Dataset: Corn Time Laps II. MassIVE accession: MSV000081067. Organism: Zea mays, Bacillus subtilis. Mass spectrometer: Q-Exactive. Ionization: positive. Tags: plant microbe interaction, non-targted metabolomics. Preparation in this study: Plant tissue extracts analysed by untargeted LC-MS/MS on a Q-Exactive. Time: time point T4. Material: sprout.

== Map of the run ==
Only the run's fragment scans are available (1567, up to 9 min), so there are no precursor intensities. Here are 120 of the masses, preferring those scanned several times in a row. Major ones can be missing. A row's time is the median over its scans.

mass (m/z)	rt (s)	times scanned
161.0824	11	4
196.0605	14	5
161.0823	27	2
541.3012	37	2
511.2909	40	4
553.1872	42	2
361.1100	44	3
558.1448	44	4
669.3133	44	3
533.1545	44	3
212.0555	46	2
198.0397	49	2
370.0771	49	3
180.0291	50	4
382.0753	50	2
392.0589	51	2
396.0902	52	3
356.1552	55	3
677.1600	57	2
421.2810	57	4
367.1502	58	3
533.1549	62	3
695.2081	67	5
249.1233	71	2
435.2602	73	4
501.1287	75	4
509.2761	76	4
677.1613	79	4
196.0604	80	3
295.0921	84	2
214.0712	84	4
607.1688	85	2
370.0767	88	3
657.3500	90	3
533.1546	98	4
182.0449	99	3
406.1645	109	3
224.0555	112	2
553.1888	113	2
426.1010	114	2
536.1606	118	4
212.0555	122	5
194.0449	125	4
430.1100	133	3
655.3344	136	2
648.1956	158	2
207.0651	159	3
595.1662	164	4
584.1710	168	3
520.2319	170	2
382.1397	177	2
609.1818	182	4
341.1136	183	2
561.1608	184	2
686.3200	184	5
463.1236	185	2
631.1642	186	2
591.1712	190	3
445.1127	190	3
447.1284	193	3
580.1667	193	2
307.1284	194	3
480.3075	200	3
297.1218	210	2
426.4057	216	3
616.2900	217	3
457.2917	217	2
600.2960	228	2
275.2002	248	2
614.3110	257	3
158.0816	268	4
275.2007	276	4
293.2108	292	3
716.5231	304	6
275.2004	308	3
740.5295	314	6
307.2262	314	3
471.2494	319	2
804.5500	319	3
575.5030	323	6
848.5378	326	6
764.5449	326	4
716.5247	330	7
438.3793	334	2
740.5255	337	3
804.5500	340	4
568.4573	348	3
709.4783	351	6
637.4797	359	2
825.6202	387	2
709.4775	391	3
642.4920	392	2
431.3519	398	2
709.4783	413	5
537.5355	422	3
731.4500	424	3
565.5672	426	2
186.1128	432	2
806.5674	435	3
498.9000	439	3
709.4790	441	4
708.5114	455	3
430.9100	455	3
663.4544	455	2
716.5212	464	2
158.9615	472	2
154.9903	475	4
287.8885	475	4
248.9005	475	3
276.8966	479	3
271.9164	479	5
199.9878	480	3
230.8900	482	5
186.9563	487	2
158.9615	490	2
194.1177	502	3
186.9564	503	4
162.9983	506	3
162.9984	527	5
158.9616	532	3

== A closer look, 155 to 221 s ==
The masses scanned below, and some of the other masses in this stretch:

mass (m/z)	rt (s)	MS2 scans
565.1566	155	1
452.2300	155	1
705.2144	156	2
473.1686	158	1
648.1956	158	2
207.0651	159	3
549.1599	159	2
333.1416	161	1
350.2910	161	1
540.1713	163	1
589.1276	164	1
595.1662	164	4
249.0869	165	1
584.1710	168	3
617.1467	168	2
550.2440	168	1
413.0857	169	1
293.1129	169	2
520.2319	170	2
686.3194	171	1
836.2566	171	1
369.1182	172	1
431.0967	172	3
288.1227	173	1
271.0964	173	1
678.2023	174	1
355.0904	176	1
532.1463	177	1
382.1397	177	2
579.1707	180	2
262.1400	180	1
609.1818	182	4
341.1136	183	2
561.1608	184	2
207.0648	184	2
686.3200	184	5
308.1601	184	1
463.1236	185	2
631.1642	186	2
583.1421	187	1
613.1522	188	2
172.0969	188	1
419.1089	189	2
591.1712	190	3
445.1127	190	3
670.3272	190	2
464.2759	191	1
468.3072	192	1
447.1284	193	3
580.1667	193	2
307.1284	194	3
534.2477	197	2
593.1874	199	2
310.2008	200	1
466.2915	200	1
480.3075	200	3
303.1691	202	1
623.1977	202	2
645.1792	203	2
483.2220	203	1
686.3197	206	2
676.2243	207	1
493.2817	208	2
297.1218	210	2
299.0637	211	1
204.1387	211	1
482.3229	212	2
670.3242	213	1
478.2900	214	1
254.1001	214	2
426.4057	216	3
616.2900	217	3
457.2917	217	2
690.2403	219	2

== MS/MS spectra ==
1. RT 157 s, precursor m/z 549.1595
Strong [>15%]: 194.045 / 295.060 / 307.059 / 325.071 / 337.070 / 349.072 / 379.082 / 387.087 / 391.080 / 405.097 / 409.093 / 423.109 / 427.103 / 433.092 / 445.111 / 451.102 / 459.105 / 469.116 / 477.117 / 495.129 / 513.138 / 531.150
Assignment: Level 3: related to the [M+H]+ ion of Isoviolanthin, CC1OC(c2c(O)c(C3OC(CO)C(O)C(O)C3O)c3oc(-c4ccc(O)cc4)cc(=O)c3c2O)C(O)C(O)C1O, with -CH2O (-30.0106 Da). Likely C26H28O13, observed as [M+H]+. The formula is firmer than the structure.

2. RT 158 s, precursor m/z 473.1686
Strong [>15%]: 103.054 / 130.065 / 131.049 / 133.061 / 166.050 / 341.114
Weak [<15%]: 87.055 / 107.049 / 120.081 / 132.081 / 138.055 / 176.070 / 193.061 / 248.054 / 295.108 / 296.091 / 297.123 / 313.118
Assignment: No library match. Candidate ion formulas, none certain: C25H26N2NaO6+, score 0.14. Low-mass fragments fit 130.065 C9H8N+, 120.081 C8H10N+, 107.049 C7H7O+, 103.054 C8H7+, 87.055 C3H7N2O+. Possible markers: 130.065 (indole methylene).

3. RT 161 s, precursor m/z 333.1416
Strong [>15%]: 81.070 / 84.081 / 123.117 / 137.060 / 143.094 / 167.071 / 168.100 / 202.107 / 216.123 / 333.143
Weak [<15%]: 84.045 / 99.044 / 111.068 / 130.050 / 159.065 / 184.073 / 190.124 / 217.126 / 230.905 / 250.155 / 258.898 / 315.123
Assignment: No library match. No formula scored well. Low-mass fragments fit 167.071 C9H11O3+, 159.065 C7H11O4+, 123.117 C9H15+, 84.081 C5H10N+, 81.070 C6H9+. Possible markers: 84.081 (lysine or pipecolate immonium).

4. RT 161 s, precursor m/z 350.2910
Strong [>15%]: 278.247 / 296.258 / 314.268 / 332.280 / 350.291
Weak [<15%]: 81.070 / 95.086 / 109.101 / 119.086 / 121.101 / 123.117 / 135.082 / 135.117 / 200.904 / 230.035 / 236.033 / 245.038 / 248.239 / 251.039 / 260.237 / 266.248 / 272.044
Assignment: C18H40NO5+; most likely C18H39NO5 as [M+H]+. No structure assigned.

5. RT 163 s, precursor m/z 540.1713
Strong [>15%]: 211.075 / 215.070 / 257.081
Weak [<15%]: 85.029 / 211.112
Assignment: C24H30NO13+; most likely C24H26O13 as [M+NH4]+. No structure assigned.

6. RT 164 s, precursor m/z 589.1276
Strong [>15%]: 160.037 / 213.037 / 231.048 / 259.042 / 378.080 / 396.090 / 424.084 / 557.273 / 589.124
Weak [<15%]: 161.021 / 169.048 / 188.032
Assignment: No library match. Candidate ion formulas, none certain: C24H26N2NaO14+, score 0.18.

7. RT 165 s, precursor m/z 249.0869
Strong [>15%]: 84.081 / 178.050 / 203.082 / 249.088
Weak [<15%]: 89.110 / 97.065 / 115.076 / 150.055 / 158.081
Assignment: The ion is C12H13N2O4+. Likely class: Carboxylic acids and derivatives.
Ranked candidates for C12H12N2O4 [M+H]+:
  2-[(5-hydroxy-1H-indole-2-carbonyl)amino]propanoic acid, CC(NC(=O)c1cc2cc(O)ccc2[nH]1)C(=O)O 0.05
  2-[[2-(1,2-benzoxazol-3-yl)acetyl]amino]propanoic acid, CC(NC(=O)Cc1noc2ccccc12)C(=O)O 0.03
  2-[(7-hydroxy-1H-indole-2-carbonyl)amino]propanoic acid, CC(NC(=O)c1cc2cccc(O)c2[nH]1)C(=O)O 0.03
  something else 0.89

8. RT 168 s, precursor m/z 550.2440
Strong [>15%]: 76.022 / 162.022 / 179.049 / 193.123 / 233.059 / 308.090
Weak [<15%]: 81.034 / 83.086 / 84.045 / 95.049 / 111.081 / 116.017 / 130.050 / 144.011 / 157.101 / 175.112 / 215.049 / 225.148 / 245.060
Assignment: C23H40N3O10S+; most likely C23H39N3O10S as [M+H]+. No structure assigned. Likely class: Carboxylic acids and derivatives.

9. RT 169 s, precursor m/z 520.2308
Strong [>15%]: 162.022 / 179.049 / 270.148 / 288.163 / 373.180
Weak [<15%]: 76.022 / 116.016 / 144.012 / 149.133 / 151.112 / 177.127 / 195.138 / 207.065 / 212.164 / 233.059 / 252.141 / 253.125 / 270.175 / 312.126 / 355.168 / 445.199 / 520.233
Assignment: C22H38N3O9S+; most likely C22H37N3O9S as [M+H]+. No structure assigned. Likely class: Carboxylic acids and derivatives.

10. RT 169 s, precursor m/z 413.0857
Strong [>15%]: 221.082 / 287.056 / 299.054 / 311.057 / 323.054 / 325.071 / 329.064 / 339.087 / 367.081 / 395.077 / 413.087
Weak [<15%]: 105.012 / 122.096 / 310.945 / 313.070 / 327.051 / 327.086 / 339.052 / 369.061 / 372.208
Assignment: The ion is C21H17O9+.

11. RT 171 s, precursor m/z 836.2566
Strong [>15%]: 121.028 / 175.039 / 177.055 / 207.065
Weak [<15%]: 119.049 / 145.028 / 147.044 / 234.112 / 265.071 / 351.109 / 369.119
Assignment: C38H46NO20+; most likely C38H42O20 as [M+NH4]+. No structure assigned.
Ranked candidates for C38H42O20 [M+NH4]+:
  COc1cc(C=CC(=O)OCC2OC(OCC3OC(OC4=Cc5c(O)cc(O)cc5OC4c4ccc(O)c(O)c4)C(O)C(O)C3O)C(O)C(O)C2O)cc(OC)c1O 0.07
  COc1cc(C=CC(=O)OC2C(COC3OC(CO)C(O)C(O)C3O)OC(OC3=Cc4c(O)cc(O)cc4OC3c3ccc(O)c(O)c3)C(O)C2O)cc(OC)c1O 0.05
  something else 0.88

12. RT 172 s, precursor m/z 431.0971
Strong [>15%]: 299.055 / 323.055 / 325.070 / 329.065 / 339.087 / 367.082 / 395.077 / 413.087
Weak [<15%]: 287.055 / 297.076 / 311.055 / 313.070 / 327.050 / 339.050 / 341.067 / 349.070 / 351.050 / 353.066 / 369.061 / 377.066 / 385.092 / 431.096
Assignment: The ion is C21H19O10+.

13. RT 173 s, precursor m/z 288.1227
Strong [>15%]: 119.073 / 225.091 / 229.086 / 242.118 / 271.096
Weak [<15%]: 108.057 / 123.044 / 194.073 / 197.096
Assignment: The ion is C16H18NO4+. Likely class: Benzene and substituted derivatives.

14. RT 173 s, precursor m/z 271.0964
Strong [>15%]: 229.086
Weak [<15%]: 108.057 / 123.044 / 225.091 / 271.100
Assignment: The ion is C16H15O4+.

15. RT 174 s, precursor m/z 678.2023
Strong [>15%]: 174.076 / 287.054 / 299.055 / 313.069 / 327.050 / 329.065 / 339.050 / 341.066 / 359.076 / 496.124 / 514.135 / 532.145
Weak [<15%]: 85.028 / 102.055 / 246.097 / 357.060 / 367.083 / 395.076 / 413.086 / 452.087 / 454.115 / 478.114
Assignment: C31H36NO16+; most likely C31H35NO16 as [M+H]+. No structure assigned.

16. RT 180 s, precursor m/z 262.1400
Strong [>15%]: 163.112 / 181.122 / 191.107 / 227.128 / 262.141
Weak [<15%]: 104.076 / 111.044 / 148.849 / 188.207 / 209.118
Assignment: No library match. No formula scored well. Low-mass fragments fit 163.112 C11H15O+, 111.044 C6H7O2+.

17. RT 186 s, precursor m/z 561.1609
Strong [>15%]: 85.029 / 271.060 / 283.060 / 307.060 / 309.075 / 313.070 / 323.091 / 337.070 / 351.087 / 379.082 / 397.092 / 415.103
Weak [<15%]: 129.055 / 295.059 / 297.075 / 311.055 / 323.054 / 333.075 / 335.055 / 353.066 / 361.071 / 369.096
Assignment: [M+H]+ of C27H28O13: cassiaoccidentalin A, CC1OC(c2c(O)cc3oc(-c4ccc(O)cc4)cc(=O)c3c2O)C(OC2OC(C)C(O)C(O)C2O)C(=O)C1O, or an isomer much like it. Likely class: Flavonoids.
Ranked candidates for C27H28O13 [M+H]+:
  cassiaoccidentalin A, CC1OC(c2c(O)cc3oc(-c4ccc(O)cc4)cc(=O)c3c2O)C(OC2OC(C)C(O)C(O)C2O)C(=O)C1O 0.17
  CC1OC(c2c(O)cc(O)c3c(=O)cc(-c4ccc(O)cc4)oc23)C(OC2OC(C)C(O)C(O)C2O)C(=O)C1O 0.04
  something else 0.79

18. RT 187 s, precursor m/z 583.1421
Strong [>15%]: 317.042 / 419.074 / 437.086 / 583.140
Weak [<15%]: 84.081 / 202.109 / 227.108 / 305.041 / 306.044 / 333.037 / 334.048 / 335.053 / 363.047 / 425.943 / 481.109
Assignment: Elutes with scan 17, and together they fit one molecule, C27H28O13, as [M+H]+ there and [M+Na]+ here. That would make the ion C27H28NaO13+.
Ranked candidates for C27H28O13 [M+Na]+:
  Apimaysin, CC1OC(c2c(O)cc3oc(-c4ccc(O)cc4)cc(=O)c3c2O)C(OC2OC(C)C(O)C(O)C2O)C(O)C1=O 0.28
  CC1OC(c2c(O)cc(O)c3c(=O)cc(-c4ccc(O)cc4)oc23)C(OC2OC(C)C(O)C(O)C2O)C(O)C1=O (in silico) 0.06
  something else 0.66

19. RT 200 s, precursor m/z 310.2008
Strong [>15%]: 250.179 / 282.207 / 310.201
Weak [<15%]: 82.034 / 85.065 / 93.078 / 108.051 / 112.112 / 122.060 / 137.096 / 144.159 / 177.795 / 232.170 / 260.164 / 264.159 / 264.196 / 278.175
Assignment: The ion is C17H28NO4+.

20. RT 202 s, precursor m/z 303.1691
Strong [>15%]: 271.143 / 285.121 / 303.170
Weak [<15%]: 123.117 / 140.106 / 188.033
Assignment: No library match. No formula scored well. Mass differences fit CH4O to 271.143. Low-mass fragments fit 123.117 C9H15+.

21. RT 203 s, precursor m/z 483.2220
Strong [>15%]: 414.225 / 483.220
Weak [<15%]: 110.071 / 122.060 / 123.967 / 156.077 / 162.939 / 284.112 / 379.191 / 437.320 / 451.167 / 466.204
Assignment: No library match. No formula scored well. Low-mass fragments fit 156.077 C6H10N3O2+, 122.060 C7H8NO+, 110.071 C5H8N3+. Possible markers: 110.071 (histidine immonium).

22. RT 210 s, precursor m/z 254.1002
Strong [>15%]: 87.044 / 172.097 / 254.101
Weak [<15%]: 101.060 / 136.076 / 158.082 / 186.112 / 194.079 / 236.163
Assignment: [M+Na]+ of C10H17NO5; best candidate, uncertain: 2-[acetyl(2-acetyloxyethyl)amino]ethyl acetate, CC(=O)OCCN(CCOC(C)=O)C(C)=O. Likely class: Carboxylic acids and derivatives.
Ranked candidates for C10H17NO5 [M+Na]+:
  2-[acetyl(2-acetyloxyethyl)amino]ethyl acetate, CC(=O)OCCN(CCOC(C)=O)C(C)=O 0.65
  something else 0.35

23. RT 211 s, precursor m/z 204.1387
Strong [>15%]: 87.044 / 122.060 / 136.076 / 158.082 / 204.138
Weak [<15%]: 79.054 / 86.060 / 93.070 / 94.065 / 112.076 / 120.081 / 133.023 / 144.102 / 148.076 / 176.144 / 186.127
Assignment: The ion is C13H18NO+.

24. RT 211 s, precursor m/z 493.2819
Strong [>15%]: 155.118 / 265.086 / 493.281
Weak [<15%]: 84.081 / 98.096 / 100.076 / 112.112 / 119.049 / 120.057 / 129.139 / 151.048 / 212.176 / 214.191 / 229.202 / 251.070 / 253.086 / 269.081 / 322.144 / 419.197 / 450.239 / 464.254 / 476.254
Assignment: Tentatively O=C1C2c3cc(ccc3OC2c2ccc(O)cc2)C2CC(O)=NCCCN1CCCCNCCCN2 or a related isomer (C28H36N4O4, [M+H]+). Likely class: 2-arylbenzofuran flavonoids.
Ranked candidates for C28H36N4O4 [M+H]+:
  O=C1C2c3cc(ccc3OC2c2ccc(O)cc2)C2CC(O)=NCCCN1CCCCNCCCN2 0.35
  O=C1CC2NCCCNCCCCN(CCCN1)C(=O)C=Cc1ccc(O)c(c1)Oc1ccc2cc1 0.12
  O=C1CC2NCCCNCCCCN(CCCN1)C(=O)C1c3c(cccc32)OC1c1ccc(O)cc1 0.11
  O=C1CC2NCCCCNCCCN(CCCN1)C(=O)C1c3cc2ccc3OC1c1ccc(O)cc1 0.06
  something else 0.36

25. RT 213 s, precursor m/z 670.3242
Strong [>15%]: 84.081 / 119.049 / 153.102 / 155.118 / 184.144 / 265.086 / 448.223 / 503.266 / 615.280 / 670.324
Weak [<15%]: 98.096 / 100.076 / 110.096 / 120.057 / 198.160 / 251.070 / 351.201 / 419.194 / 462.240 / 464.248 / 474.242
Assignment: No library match. Candidate ion formulas, none certain: C37H44N5O7+, score 0.19. Low-mass fragments fit 155.118 C8H15N2O+, 153.102 C8H13N2O+, 100.076 C5H10NO+, 98.096 C6H12N+, 84.081 C5H10N+. Possible markers: 84.081 (lysine or pipecolate immonium).

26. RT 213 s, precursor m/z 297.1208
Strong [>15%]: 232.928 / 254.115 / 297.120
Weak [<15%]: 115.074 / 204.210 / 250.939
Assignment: Ion formula probably C15H18N2NaO3+. A better scan would help confirm this.

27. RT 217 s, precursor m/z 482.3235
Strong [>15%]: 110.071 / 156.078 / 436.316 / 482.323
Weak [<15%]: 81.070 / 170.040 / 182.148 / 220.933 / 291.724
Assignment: Ion formula probably C25H44N3O6+. Likely class: Carboxylic acids and derivatives.

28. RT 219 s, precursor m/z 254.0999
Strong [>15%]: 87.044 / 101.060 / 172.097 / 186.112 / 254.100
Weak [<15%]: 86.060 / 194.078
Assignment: [M+Na]+ of C10H17NO5; best candidate, uncertain: 2-[acetyl(2-acetyloxyethyl)amino]ethyl acetate, CC(=O)OCCN(CCOC(C)=O)C(C)=O. Likely class: Carboxylic acids and derivatives.
Ranked candidates for C10H17NO5 [M+Na]+:
  2-[acetyl(2-acetyloxyethyl)amino]ethyl acetate, CC(=O)OCCN(CCOC(C)=O)C(C)=O 0.65
  something else 0.35

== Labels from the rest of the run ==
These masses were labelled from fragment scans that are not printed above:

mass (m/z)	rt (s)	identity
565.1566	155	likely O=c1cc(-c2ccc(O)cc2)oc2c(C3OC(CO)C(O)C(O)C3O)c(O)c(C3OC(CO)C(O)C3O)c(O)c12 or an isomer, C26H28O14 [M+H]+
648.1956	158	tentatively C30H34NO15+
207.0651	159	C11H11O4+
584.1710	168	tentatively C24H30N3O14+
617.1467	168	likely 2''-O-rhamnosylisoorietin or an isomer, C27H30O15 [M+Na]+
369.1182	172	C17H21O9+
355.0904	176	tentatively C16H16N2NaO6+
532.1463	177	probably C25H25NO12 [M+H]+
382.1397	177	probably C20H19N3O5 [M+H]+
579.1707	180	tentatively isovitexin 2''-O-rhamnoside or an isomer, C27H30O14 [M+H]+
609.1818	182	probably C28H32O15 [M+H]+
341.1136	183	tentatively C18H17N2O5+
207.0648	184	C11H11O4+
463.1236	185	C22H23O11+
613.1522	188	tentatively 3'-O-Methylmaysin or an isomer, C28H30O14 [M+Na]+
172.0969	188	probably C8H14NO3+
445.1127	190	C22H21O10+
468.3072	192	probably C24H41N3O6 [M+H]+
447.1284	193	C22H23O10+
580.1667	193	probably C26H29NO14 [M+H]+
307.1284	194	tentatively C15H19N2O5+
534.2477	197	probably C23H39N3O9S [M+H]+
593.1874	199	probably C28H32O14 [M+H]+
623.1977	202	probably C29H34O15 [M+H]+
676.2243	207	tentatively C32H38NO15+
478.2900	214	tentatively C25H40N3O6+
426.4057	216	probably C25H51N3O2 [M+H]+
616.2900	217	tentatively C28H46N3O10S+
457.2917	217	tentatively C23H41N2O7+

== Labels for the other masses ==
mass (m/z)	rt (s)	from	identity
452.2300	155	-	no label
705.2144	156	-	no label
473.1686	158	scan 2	no label
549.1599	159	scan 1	probably C26H28O13 [M+H]+
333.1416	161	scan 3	no label
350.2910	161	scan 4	probably C18H39NO5 [M+H]+
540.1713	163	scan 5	probably C24H26O13 [M+NH4]+
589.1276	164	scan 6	no label
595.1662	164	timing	probably [M+H]+ of the molecule that gives 617.1467 (likely 2''-O-rhamnosylisoorietin or an isomer)
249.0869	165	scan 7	C12H13N2O4+
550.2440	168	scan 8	probably C23H39N3O10S [M+H]+
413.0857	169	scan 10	C21H17O9+
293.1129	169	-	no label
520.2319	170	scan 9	probably C22H37N3O9S [M+H]+
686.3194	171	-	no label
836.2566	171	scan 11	probably C38H42O20 [M+NH4]+
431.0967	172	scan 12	C21H19O10+
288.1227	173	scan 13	C16H18NO4+
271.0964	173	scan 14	C16H15O4+
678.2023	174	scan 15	probably C31H35NO16 [M+H]+
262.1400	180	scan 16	no label
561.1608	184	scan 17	cassiaoccidentalin A or an isomer, C27H28O13 [M+H]+
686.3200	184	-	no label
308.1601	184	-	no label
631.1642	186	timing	probably [M+Na]+ of the molecule that gives 609.1818 (C28H32O15)
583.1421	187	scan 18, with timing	probably [M+Na]+ of the molecule that gives 561.1608 (cassiaoccidentalin A or an isomer)
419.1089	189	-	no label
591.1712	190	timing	probably [M+H]+ of the molecule that gives 613.1522 (tentatively 3'-O-Methylmaysin or an isomer)
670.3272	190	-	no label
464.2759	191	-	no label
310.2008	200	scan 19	C17H28NO4+
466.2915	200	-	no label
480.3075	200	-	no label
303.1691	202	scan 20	no label
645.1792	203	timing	probably [M+Na]+ of the molecule that gives 623.1977 (C29H34O15)
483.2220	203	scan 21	no label
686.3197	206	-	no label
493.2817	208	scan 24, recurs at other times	tentatively O=C1C2c3cc(ccc3OC2c2ccc(O)cc2)C2CC(O)=NCCCN1CCCCNCCCN2 or an isomer, C28H36N4O4 [M+H]+ (perhaps background, or a peak's tail)
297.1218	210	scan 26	tentatively C15H18N2NaO3+
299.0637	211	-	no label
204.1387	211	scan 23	C13H18NO+
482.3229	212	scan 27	tentatively C25H44N3O6+
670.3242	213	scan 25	no label
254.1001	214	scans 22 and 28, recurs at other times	tentatively 2-[acetyl(2-acetyloxyethyl)amino]ethyl acetate, C10H17NO5 [M+Na]+, usually a lab contaminant (perhaps background, or a peak's tail)
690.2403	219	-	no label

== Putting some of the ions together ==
- At 168 s, 2 masses probably come from one molecule, likely 2''-O-rhamnosylisoorietin or an isomer (C27H30O15): 617.1467 [M+Na]+ and 595.1662 [M+H]+.
- At 182 s, 2 masses probably come from one molecule, C28H32O15: 609.1818 [M+H]+ and 631.1642 [M+Na]+.
- At 184 s, 2 masses probably come from one molecule, cassiaoccidentalin A or an isomer (C27H28O13): 561.1608 [M+H]+ and 583.1421 [M+Na]+.
- At 188 s, 2 masses probably come from one molecule, tentatively 3'-O-Methylmaysin or an isomer (C28H30O14): 613.1522 [M+Na]+ and 591.1712 [M+H]+.
- At 202 s, 2 masses probably come from one molecule, C29H34O15: 623.1977 [M+H]+ and 645.1792 [M+Na]+.